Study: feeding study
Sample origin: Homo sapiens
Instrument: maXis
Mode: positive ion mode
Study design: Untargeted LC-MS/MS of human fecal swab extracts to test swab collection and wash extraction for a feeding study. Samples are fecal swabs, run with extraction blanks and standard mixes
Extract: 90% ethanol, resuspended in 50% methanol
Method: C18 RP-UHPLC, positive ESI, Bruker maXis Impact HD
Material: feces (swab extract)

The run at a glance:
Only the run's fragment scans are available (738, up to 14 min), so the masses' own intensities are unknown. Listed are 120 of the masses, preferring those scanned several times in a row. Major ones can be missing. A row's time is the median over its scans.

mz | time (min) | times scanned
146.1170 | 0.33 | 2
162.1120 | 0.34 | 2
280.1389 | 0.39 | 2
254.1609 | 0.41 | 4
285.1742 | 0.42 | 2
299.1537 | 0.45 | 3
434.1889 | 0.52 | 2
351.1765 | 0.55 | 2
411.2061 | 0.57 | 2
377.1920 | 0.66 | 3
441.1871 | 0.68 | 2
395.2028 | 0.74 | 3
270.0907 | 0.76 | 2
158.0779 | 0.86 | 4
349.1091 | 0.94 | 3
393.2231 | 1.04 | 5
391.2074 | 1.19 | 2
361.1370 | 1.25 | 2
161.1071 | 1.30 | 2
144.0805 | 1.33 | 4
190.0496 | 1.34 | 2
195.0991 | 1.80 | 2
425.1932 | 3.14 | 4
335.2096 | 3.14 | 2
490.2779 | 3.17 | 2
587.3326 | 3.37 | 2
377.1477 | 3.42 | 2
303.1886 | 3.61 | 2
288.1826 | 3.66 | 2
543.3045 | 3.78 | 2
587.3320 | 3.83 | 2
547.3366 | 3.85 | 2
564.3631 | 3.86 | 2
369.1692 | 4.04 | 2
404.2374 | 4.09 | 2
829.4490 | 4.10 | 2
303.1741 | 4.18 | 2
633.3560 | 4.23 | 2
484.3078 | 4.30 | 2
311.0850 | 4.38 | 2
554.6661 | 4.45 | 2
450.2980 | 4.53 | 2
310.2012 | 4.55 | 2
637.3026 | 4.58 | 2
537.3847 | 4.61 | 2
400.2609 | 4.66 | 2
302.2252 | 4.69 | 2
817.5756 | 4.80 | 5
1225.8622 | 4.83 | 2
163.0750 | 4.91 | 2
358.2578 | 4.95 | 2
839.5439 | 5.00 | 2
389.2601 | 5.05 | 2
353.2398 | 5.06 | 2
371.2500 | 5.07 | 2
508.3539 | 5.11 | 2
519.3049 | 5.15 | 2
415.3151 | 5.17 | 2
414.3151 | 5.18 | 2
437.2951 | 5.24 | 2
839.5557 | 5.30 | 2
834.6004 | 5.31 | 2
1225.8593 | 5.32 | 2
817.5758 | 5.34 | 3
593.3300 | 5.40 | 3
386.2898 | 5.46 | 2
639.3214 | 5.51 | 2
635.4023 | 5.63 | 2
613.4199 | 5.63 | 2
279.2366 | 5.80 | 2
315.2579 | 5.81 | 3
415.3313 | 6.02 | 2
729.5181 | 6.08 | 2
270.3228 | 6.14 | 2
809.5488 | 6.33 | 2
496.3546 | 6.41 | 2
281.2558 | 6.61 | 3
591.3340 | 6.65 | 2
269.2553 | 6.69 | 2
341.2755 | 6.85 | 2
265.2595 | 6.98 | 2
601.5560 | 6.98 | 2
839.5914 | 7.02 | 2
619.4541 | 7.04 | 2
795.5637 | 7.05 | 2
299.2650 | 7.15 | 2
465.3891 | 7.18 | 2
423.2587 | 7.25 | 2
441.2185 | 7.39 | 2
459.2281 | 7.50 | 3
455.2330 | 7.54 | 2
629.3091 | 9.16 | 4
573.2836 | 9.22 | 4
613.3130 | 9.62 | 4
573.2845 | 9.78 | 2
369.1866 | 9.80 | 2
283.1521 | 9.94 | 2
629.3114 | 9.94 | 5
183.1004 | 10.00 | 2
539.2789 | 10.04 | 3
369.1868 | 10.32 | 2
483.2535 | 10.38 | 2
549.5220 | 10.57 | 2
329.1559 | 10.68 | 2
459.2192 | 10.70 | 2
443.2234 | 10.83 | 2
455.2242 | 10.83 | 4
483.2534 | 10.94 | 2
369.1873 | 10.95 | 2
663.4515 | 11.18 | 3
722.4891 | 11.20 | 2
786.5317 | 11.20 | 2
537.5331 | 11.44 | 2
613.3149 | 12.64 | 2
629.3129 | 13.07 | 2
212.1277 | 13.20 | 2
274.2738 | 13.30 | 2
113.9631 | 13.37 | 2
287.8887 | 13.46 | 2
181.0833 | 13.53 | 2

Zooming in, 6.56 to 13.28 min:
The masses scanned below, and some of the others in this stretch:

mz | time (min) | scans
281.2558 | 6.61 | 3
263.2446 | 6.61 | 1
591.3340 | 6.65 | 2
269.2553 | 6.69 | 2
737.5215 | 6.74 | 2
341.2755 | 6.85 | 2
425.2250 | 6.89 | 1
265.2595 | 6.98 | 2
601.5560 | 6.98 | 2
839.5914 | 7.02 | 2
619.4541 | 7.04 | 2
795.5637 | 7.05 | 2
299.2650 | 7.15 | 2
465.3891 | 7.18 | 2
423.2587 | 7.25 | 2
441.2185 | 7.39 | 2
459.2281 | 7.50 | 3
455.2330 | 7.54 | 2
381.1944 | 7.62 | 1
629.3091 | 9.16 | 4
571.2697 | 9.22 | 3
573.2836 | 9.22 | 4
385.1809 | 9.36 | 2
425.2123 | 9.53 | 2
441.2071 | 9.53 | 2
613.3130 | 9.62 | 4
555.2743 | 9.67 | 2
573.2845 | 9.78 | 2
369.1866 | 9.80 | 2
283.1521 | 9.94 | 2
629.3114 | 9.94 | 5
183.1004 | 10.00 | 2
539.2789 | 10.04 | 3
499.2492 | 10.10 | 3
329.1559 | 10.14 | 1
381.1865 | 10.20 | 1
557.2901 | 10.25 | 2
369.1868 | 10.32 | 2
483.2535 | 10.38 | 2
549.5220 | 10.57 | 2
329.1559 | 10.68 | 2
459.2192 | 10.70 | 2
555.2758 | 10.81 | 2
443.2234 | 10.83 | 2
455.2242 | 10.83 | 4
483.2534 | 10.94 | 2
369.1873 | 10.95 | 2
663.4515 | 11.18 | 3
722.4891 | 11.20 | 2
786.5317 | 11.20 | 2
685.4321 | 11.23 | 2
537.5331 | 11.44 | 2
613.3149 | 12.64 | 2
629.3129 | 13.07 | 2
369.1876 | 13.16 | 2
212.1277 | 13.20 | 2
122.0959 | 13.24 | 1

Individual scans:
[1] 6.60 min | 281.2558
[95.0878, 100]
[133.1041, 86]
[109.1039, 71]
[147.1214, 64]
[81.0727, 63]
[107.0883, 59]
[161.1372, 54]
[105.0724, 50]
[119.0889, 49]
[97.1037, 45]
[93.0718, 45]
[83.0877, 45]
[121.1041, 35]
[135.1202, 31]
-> Unassigned.

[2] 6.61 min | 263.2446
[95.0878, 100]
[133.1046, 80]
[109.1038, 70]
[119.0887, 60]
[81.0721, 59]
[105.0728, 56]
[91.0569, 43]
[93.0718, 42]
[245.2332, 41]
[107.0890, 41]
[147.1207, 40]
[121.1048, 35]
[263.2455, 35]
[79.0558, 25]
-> Precursor loses H2O to 245.2332.

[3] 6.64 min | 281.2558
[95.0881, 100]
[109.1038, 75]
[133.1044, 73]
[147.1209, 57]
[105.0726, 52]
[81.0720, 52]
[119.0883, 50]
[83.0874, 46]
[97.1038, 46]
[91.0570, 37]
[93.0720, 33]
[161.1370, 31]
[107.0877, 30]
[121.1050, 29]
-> No annotation.

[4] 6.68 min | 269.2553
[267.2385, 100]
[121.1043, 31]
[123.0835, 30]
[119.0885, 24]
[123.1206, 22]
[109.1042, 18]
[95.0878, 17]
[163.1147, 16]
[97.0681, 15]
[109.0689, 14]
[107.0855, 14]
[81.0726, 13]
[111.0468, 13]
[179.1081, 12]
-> Not annotated.

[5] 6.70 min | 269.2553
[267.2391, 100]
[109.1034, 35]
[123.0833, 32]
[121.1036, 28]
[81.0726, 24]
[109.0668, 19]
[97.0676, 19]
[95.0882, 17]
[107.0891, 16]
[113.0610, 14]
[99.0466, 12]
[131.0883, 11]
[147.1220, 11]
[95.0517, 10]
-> Unknown.

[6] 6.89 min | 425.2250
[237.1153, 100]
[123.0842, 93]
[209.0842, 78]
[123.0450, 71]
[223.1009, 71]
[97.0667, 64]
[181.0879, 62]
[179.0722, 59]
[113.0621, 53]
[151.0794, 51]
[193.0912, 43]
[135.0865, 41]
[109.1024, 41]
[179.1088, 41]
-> Small ions: 109.1024 C8H13+.

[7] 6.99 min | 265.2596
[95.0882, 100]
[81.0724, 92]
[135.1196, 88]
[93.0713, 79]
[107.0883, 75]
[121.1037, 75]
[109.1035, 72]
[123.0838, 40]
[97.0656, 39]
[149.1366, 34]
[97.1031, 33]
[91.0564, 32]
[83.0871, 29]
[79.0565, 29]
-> Unknown.

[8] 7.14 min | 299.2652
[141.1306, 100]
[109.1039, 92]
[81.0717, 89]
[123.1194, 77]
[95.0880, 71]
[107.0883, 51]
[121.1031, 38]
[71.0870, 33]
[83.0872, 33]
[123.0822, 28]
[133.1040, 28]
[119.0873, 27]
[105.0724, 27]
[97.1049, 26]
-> Small ions: 71.0870 C5H11+.

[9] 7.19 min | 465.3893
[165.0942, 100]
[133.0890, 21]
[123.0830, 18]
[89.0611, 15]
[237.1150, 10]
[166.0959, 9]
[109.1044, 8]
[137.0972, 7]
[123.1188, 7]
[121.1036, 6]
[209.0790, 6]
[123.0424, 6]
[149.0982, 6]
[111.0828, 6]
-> Small ions: 137.0972 C9H13O+, 89.0611 C4H9O2+.

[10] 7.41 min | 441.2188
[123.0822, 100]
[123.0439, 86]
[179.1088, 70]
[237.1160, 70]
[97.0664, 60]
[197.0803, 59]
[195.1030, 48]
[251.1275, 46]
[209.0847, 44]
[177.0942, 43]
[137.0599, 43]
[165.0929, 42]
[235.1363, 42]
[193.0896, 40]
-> Unknown.

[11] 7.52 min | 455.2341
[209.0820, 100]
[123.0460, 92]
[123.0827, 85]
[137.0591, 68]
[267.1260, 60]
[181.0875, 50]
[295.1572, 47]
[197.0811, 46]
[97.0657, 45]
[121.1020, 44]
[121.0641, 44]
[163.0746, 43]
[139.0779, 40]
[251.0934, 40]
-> Small ions: 121.1020 C9H13+.

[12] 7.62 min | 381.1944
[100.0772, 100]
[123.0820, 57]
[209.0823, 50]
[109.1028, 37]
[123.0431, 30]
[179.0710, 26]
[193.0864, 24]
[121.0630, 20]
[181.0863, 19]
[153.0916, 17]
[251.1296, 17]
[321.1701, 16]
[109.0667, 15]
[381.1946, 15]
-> Precursor loses C2H4O2 to 321.1701. Small ions: 100.0772 C5H10NO+. Formula candidates: C19H30N2O4P+ 0.11.

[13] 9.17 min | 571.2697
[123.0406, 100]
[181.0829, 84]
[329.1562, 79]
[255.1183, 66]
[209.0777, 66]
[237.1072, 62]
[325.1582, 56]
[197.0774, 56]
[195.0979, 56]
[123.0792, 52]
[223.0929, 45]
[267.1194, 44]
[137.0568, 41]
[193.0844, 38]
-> Formula candidates: C26H44NaO12+ 0.11.

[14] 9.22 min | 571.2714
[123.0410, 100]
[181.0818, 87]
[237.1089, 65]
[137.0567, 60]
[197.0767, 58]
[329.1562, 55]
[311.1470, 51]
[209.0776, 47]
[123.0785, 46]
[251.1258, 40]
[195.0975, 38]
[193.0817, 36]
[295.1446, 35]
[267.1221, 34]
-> Formula candidates: C26H44NaO12+ 0.11.

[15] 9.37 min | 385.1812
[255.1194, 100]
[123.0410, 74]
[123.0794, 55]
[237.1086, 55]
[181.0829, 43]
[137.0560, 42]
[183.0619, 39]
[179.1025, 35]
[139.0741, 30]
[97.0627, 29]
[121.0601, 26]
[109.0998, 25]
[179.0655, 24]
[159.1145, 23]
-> No confident match or formula.

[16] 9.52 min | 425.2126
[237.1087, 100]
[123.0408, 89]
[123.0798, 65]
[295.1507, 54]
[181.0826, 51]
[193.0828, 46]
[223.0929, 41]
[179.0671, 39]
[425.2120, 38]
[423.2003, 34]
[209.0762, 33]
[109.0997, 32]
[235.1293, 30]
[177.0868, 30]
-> C20H34NaO8+; most likely C20H34O8 as [M+Na]+. No structure assigned. (p = 0.85).
Peak formulas, by exact mass: 123.0408 C5H8NaO2+ | 177.0868 C9H14NaO2+ | 179.0671 C8H12NaO3+ | 181.0826 C8H14NaO3+ | 193.0828 C9H14NaO3+ | 209.0762 C9H14NaO4+ | 223.0929 C10H16NaO4+ | 425.2120 precursor

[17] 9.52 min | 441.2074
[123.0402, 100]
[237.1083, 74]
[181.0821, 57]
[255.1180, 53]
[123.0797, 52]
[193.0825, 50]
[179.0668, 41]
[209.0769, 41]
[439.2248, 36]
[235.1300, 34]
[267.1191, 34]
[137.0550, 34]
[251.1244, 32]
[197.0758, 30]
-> C20H34NaO9+; most likely C20H34O9 as [M+Na]+. No structure assigned. A better scan would help confirm this. (p = 0.79).
Peak formulas, by exact mass: 123.0402 C5H8NaO2+ | 179.0668 C8H12NaO3+ | 181.0821 C8H14NaO3+ | 193.0825 C9H14NaO3+ | 197.0758 C8H14NaO4+ | 209.0769 C9H14NaO4+ | 237.1083 C11H18NaO4+ | 255.1180 C11H20NaO5+

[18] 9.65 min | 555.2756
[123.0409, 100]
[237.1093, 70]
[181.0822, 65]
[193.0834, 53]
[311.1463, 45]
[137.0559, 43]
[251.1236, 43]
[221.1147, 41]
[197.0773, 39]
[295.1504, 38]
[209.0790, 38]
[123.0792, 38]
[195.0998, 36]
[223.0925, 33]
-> Formula candidates: C26H44NaO11+ 0.11.

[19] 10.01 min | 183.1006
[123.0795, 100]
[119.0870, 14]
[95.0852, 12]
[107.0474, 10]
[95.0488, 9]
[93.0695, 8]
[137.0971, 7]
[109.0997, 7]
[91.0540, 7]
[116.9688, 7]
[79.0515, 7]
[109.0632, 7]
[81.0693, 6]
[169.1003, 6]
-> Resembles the [M+H]+ spectrum of Godecke (O=C1CC2(CCCCC2)CO1, m/z 155.1067); the precursor differs by +CO. So [M+H]+ of C10H14O3. The link is tentative.
Peak formulas, by exact mass: 81.0693 C6H9+ | 91.0540 C7H7+ (C3H8O3 lost) | 93.0695 C7H9+ (C3H6O3 lost) | 95.0488 C6H7O+ (C4H8O2 lost) | 95.0852 C7H11+ (C3H4O3 lost) | 107.0474 C7H7O+ (C3H8O2 lost) | 109.0632 C7H9O+ (C3H6O2 lost) | 109.0997 C8H13+ (C2H2O3 lost) | 119.0870 C9H11+ (CH2O2 + H2O lost) | 137.0971 C9H13O+ (CH2O2 lost)

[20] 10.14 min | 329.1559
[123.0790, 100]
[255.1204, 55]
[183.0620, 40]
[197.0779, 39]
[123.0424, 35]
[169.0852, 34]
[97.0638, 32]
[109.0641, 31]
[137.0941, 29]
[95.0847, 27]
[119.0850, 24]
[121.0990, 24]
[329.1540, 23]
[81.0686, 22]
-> Not annotated.

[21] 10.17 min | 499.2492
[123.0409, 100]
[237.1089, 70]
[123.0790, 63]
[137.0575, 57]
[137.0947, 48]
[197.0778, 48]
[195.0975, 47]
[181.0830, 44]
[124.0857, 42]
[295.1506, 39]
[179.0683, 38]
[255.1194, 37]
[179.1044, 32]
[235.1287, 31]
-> Formula candidates: C23H40NaO10+ 0.11.

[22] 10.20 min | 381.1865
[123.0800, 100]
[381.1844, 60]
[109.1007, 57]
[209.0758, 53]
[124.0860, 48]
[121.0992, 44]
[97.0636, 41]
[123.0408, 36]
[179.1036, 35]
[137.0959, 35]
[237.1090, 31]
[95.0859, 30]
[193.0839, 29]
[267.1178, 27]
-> Best ion formula, uncertain: C18H30NaO7+. This spectrum alone may not be enough to confirm it. (p = 0.52).
Peak formulas, by exact mass: 95.0859 C7H11+ | 109.1007 C8H13+ | 123.0408 C5H8NaO2+ | 137.0959 C9H13O+ | 179.1036 C9H16NaO2+ | 209.0758 C9H14NaO4+ | 267.1178 C12H20NaO5+ | 381.1844 precursor

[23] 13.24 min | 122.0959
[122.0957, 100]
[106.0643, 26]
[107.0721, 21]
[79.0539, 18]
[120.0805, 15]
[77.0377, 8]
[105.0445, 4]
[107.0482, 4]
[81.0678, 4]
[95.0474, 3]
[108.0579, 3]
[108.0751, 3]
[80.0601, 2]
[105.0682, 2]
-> C8H12N+; most likely C8H11N as [M+H]+. No structure assigned. (p = 0.88).
Peak formulas, by exact mass: 77.0377 C6H5+ (C2H7N lost) | 79.0539 C6H7+ (C2H5N lost) | 81.0678 C6H9+ (C2H3N lost) | 105.0682 C8H9+ (NH3 lost) | 106.0643 C7H8N+ (CH4 lost) | 122.0957 precursor
Chance of each structure for C8H11N [M+H]+: 2,4,6-Trimethylpyridine, Cc1cc(C)nc(C)c1 (0.21) | 3,5-Xylidine, Cc1cc(C)cc(N)c1 (0.04) | 2,3-Xylidine, Cc1cccc(N)c1C (0.03) | 2,4-Dimethylaniline, Cc1ccc(N)c(C)c1 (0.03) | other (0.69)

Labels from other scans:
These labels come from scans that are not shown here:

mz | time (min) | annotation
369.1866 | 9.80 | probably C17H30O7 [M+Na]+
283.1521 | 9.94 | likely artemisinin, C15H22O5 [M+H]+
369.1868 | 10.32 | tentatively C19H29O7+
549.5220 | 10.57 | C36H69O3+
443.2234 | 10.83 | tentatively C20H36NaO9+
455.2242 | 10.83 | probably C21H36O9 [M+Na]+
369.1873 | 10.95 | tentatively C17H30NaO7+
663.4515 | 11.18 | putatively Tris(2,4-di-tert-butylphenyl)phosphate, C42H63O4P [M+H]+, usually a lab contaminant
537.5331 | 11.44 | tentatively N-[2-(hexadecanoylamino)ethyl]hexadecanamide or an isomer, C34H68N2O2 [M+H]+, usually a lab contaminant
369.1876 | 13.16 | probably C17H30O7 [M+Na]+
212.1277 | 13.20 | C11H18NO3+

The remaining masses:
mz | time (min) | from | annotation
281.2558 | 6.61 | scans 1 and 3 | unassigned
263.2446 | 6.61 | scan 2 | unassigned
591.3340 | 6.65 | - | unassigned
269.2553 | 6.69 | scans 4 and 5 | unassigned
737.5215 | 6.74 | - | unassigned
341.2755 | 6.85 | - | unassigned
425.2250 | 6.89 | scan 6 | unassigned
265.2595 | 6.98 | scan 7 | unassigned
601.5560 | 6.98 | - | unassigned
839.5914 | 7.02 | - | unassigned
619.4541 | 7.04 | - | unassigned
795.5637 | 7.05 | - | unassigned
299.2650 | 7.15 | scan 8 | unassigned
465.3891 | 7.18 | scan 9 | unassigned
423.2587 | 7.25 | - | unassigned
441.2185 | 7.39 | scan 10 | unassigned
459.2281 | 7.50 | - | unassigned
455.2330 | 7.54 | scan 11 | unassigned
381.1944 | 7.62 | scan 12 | unassigned
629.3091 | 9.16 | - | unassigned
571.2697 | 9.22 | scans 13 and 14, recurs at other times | unassigned (perhaps background, or a peak's tail)
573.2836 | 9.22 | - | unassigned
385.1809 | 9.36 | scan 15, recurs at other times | unassigned (perhaps background, or a peak's tail)
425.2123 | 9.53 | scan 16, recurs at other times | probably C20H34O8 [M+Na]+ (perhaps background, or a peak's tail)
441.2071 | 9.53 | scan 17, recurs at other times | probably C20H34O9 [M+Na]+ (perhaps background, or a peak's tail)
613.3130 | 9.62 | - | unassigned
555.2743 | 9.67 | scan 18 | unassigned
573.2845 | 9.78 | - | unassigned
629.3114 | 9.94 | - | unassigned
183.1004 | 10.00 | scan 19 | probably C10H14O3 [M+H]+
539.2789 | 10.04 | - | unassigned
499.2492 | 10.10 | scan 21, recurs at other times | unassigned (perhaps background, or a peak's tail)
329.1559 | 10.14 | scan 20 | unassigned
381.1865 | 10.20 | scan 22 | tentatively C18H30NaO7+
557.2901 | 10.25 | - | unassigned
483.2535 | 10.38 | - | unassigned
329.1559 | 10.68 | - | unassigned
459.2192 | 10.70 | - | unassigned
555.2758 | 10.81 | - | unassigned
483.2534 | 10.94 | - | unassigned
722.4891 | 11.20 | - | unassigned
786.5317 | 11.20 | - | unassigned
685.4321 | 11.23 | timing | probably [M+Na]+ of the molecule that gives 663.4515 (putatively Tris(2,4-di-tert-butylphenyl)phosphate), usually a lab contaminant
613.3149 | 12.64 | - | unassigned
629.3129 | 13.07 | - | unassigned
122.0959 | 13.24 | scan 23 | probably C8H11N [M+H]+

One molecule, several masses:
- At 11.18 min, 2 masses probably come from one molecule, putatively Tris(2,4-di-tert-butylphenyl)phosphate (C42H63O4P), usually a lab contaminant: 663.4515 [M+H]+ and 685.4321 [M+Na]+.